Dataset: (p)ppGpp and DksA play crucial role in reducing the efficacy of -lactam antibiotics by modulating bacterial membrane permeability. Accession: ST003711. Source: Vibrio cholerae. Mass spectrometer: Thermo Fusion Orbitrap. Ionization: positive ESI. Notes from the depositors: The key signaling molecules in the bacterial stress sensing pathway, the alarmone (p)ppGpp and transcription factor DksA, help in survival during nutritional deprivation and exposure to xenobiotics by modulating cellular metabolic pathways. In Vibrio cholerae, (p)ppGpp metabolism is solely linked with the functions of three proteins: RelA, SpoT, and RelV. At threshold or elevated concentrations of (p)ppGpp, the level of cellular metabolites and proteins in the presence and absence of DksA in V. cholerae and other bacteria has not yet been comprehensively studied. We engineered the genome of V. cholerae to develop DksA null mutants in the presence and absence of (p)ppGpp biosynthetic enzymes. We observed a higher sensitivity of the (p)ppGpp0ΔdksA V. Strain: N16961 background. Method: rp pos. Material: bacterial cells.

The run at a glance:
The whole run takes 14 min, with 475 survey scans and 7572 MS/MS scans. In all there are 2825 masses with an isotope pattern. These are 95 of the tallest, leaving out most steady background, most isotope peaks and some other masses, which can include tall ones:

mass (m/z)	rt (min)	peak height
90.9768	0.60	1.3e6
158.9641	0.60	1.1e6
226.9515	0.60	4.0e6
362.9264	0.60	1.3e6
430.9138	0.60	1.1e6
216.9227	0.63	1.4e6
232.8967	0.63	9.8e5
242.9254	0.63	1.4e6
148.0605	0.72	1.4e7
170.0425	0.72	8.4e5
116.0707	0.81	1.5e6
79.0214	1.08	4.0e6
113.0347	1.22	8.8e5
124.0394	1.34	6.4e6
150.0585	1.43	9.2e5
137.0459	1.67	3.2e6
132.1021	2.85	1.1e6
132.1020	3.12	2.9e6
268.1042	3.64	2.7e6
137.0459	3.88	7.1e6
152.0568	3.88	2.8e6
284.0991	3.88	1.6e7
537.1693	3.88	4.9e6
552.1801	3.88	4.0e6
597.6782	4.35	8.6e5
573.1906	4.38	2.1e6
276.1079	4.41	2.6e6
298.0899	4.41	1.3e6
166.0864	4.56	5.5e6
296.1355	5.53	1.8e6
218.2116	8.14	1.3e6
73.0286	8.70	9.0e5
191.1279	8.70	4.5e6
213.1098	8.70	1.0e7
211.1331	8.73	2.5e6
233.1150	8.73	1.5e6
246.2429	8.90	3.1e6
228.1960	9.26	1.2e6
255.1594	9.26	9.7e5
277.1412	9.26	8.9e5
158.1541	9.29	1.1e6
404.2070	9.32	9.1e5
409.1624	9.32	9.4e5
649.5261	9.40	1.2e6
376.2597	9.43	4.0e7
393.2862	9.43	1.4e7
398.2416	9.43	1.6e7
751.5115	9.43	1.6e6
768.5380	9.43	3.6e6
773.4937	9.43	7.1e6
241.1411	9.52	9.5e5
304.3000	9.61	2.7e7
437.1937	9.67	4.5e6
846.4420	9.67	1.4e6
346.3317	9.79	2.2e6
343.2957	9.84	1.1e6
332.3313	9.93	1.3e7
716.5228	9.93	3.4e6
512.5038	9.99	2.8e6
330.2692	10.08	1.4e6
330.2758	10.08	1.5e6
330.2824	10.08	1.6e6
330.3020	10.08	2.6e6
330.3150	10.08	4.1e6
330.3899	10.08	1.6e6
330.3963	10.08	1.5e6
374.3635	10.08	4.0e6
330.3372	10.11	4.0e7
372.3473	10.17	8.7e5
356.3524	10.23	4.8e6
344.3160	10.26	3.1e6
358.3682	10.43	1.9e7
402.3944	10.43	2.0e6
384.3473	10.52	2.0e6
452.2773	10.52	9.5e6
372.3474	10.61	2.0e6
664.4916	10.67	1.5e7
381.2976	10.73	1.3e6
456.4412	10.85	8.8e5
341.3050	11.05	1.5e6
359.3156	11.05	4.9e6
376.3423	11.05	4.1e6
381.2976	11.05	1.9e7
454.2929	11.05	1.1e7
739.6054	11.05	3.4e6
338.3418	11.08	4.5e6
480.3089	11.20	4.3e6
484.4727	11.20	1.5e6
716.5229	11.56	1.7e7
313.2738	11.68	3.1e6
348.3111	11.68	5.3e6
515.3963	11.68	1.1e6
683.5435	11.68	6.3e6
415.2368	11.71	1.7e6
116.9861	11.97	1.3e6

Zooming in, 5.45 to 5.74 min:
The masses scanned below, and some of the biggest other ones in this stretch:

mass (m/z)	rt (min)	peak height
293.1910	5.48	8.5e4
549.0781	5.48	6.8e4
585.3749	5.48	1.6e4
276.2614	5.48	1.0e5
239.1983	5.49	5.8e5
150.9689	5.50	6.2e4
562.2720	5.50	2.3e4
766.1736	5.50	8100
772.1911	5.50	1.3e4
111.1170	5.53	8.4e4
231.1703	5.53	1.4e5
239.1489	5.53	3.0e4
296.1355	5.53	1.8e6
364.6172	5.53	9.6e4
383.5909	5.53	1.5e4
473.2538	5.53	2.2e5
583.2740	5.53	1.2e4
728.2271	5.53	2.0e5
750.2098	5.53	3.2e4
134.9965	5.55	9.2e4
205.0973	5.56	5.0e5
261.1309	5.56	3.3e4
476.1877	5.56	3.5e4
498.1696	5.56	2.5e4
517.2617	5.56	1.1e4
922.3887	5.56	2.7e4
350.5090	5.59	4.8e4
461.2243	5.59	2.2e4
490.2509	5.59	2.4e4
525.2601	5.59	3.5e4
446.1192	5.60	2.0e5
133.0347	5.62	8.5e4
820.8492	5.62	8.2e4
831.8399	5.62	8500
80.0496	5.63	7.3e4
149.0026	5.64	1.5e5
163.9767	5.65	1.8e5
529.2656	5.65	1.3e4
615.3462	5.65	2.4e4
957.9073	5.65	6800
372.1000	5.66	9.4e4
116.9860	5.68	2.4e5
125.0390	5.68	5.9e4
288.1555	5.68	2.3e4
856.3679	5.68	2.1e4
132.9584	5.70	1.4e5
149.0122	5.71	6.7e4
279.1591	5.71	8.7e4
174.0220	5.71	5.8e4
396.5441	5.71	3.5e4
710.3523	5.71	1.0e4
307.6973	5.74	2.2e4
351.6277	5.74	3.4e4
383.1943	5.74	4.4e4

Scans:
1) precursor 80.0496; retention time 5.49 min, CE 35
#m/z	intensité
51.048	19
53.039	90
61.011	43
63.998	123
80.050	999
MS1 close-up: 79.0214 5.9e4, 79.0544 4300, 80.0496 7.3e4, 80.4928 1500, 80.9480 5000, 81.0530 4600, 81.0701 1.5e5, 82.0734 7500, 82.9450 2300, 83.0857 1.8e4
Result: Ion formula probably C5H6N+.

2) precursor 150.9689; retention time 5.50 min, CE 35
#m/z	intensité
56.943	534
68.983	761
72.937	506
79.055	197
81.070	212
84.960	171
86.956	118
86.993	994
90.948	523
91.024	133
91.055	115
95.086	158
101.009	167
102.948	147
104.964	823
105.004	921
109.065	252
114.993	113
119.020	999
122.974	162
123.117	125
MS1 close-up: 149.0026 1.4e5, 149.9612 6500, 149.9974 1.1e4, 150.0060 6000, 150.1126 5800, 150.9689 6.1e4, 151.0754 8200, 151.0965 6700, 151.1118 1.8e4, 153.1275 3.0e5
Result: Likely iron adduct ion: FeC2H7O4+. Confidence 0.97.

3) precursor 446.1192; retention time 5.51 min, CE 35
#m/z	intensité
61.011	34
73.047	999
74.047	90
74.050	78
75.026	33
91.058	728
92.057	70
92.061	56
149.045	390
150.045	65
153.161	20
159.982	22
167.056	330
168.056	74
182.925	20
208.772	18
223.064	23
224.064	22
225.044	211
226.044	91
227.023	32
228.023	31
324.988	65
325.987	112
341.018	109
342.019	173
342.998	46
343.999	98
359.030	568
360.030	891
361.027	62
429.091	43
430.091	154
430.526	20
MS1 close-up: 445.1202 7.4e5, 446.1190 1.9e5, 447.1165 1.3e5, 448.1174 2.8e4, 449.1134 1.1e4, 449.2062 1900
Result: Reads as siloxane background ion. Confidence 0.95.

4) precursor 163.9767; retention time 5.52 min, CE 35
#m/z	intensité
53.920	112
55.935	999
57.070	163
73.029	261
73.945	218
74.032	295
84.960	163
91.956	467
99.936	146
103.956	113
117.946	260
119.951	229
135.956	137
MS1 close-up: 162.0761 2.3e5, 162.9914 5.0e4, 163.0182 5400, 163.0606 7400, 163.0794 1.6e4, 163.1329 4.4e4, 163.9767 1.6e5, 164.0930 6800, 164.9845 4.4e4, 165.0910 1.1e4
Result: Likely iron adduct ion: FeC3H8O4+. Confidence 0.85.

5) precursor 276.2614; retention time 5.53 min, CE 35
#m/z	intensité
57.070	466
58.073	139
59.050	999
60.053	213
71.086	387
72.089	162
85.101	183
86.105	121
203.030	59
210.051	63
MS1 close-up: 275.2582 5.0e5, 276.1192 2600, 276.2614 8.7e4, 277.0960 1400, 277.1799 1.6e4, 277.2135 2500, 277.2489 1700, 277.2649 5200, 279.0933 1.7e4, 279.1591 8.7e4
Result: Likely formula C16H34O3 ([M+H]+, ion C16H35O3+). What was isolated is the M+1 isotope of that ion. Confidence 0.92.

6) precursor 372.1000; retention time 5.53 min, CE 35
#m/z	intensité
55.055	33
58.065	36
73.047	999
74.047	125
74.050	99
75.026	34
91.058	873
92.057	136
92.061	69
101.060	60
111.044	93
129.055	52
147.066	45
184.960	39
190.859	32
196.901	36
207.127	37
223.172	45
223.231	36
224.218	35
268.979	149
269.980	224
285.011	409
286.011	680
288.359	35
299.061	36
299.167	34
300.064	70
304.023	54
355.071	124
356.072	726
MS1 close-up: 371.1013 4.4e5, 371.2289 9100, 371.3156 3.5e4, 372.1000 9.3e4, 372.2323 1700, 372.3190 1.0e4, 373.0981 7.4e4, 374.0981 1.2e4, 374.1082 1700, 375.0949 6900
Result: Small ions: 129.055 C6H9O3+, 111.044 C6H7O2+, 101.060 C5H9O2+.

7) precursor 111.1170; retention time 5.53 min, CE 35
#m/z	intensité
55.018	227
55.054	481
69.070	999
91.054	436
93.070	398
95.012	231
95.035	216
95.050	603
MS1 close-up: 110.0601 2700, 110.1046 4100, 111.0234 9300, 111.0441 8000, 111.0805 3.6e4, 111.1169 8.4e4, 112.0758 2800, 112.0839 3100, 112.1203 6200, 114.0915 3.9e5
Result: Ion formula C8H15+; adduct and structure open.

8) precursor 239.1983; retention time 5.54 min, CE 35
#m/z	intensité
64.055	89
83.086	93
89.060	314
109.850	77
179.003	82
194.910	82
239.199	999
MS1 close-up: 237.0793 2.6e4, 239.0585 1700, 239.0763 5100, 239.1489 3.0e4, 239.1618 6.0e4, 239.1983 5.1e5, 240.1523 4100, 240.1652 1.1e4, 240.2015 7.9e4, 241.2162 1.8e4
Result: Likely formula C13H28O2 ([M+Na]+, ion C13H28NaO2+). Confidence 0.86. Class: Organooxygen compounds. This ion alone may not settle the call.
Assigned peaks: 239.199 precursor; 83.086 C6H11+

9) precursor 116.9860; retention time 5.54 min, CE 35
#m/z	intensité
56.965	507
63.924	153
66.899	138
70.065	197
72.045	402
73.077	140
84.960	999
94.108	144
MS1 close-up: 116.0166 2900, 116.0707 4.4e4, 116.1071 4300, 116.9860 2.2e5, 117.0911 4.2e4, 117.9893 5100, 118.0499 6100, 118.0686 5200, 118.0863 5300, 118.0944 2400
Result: Reads as inorganic or metal-containing ion. Confidence 0.80.

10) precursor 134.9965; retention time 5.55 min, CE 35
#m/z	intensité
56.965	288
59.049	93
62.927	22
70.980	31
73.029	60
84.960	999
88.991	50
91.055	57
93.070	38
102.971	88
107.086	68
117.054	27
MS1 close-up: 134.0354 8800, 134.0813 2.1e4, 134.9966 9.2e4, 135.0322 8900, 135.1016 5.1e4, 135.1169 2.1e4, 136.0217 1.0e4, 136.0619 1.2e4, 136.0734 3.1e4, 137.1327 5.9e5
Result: Likely calcium adduct ion: CaC2H7O4+. Confidence 0.78. The spectrum may be mixed.

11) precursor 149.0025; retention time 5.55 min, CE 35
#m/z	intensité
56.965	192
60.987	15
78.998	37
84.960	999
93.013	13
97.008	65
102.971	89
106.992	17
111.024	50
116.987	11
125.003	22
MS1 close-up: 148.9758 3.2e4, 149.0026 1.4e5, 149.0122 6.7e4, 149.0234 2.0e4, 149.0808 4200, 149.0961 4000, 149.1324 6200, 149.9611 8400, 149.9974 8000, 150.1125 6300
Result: Likely calcium adduct ion: CaC5H5N2O+. Confidence 0.70.

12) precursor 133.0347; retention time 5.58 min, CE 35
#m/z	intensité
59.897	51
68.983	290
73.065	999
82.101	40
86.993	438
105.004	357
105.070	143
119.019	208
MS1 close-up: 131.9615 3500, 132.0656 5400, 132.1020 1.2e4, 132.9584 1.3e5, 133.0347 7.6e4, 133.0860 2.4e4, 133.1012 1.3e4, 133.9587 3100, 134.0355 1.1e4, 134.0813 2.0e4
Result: Likely magnesium adduct ion: MgC3H9O4+. Confidence 0.97. The spectrum may be mixed.

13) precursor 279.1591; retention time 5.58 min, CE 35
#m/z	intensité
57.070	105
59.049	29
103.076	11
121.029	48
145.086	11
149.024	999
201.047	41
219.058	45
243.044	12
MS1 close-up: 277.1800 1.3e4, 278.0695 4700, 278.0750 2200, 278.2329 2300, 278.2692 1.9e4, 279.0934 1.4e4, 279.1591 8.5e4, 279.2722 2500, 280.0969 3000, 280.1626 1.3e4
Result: Likely Dibutyl phthalate, CCCCOC(=O)c1ccccc1C(=O)OCCCC or a close isomer (C16H22O4, [M+H]+). Confidence 0.82. Class: Benzene and substituted derivatives.
Assigned peaks: 149.024 C8H5O3+; 121.029 C7H5O2+; 57.070 C4H9+

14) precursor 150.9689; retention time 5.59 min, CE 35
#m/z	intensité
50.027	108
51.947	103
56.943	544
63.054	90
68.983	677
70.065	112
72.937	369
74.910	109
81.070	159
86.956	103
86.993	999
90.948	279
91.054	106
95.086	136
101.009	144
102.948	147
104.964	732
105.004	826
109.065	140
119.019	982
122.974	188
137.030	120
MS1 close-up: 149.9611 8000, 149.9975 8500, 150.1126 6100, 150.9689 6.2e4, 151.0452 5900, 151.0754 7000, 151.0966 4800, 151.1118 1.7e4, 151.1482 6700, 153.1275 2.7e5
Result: Likely iron adduct ion: FeC2H7O4+. Confidence 0.97.

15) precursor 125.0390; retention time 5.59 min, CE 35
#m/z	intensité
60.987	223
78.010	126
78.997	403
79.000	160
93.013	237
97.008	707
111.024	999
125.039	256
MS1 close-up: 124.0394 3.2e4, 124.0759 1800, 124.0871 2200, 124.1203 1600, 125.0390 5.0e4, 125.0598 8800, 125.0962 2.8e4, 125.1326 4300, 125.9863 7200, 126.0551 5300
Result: Likely aluminium adduct ion: AlC2H10O4+. Confidence 0.86.

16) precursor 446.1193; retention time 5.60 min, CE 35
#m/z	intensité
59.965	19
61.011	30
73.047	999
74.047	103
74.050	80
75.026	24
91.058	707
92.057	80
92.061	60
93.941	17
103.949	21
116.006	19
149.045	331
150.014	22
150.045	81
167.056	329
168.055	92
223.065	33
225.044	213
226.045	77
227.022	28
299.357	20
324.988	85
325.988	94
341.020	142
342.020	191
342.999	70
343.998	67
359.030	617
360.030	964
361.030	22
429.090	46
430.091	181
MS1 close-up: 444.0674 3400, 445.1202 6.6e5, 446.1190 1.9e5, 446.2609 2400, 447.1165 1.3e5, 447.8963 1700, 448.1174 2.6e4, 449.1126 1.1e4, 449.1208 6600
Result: Reads as siloxane background ion. Confidence 0.95.

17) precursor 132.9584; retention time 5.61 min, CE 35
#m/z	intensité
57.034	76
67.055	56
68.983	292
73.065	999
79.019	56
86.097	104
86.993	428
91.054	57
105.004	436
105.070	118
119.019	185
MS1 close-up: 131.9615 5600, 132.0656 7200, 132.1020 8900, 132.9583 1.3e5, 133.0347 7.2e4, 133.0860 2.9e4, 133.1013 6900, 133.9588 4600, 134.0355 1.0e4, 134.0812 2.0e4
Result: No confident match or formula.

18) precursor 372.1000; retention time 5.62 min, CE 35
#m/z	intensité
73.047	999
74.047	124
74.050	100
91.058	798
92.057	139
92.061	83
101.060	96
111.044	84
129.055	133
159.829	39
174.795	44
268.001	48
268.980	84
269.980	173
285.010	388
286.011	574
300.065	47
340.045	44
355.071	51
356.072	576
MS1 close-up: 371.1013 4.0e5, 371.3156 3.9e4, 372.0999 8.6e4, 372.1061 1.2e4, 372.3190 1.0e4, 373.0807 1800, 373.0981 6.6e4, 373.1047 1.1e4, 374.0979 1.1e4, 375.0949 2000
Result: Small ions: 129.055 C6H9O3+, 111.044 C6H7O2+, 101.060 C5H9O2+.

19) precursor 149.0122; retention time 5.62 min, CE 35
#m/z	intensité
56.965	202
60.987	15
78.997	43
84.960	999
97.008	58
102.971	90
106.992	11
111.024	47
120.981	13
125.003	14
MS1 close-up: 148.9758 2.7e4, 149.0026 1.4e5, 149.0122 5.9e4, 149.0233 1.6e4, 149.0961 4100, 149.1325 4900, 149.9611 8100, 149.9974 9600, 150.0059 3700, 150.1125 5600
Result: Likely calcium adduct ion: CaC3H9O4+. Confidence 0.54. The spectrum may be mixed.

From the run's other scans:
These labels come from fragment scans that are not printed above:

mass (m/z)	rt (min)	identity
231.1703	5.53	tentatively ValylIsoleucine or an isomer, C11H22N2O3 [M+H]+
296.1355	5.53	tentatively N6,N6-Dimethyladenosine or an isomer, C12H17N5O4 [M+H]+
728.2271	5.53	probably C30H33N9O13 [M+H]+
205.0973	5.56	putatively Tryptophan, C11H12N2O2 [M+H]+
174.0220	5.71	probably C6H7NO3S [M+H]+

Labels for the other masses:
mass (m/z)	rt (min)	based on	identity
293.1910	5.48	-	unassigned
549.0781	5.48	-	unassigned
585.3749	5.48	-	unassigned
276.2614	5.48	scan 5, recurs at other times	perhaps an isotope peak of C16H35O3+ (perhaps background, or a peak's tail)
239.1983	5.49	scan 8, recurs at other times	probably C13H28O2 [M+Na]+ (perhaps background, or a peak's tail)
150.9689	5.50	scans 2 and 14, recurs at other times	probably an iron adduct ion (perhaps background, or a peak's tail)
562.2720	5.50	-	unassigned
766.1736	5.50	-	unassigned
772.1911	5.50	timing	probably [M+2Na-H]+ of the molecule that gives 728.2271 (C30H33N9O13)
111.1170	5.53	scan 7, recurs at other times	probably C8H15+ (perhaps background, or a peak's tail)
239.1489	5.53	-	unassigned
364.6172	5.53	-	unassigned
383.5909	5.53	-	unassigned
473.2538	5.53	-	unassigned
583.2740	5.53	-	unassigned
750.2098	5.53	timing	probably [M+Na]+ of the molecule that gives 728.2271 (C30H33N9O13)
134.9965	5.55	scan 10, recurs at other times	probably a calcium adduct ion (perhaps background, or a peak's tail)
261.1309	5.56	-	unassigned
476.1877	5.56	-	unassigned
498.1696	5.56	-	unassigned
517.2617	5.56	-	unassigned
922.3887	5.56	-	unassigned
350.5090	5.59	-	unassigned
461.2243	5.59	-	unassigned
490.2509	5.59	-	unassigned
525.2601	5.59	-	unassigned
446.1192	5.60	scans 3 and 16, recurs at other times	probably a siloxane background ion (perhaps background, or a peak's tail)
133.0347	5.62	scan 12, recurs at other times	probably a magnesium adduct ion (perhaps background, or a peak's tail)
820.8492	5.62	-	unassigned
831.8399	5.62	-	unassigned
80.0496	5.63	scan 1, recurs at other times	tentatively C5H6N+ (perhaps background, or a peak's tail)
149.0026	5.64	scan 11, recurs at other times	probably a calcium adduct ion (perhaps background, or a peak's tail)
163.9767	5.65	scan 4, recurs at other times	probably an iron adduct ion (perhaps background, or a peak's tail)
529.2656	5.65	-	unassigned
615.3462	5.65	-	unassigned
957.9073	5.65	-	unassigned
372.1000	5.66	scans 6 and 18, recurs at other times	unassigned (perhaps background, or a peak's tail)
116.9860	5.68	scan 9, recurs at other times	probably an inorganic or metal-containing ion (perhaps background, or a peak's tail)
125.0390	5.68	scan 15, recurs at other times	probably an aluminium adduct ion (perhaps background, or a peak's tail)
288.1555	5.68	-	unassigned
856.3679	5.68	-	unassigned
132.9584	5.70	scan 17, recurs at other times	unassigned (perhaps background, or a peak's tail)
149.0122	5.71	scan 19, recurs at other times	probably a calcium adduct ion (perhaps background, or a peak's tail)
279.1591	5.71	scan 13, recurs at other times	likely Dibutyl phthalate or an isomer, C16H22O4 [M+H]+, usually a lab contaminant (perhaps background, or a peak's tail)
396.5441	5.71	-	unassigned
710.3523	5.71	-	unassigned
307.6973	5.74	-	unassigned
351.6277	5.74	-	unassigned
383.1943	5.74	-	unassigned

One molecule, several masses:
- At 5.53 min, 3 masses probably come from one molecule, C30H33N9O13: 728.2271 [M+H]+, 750.2098 [M+Na]+ and 772.1911 [M+2Na-H]+.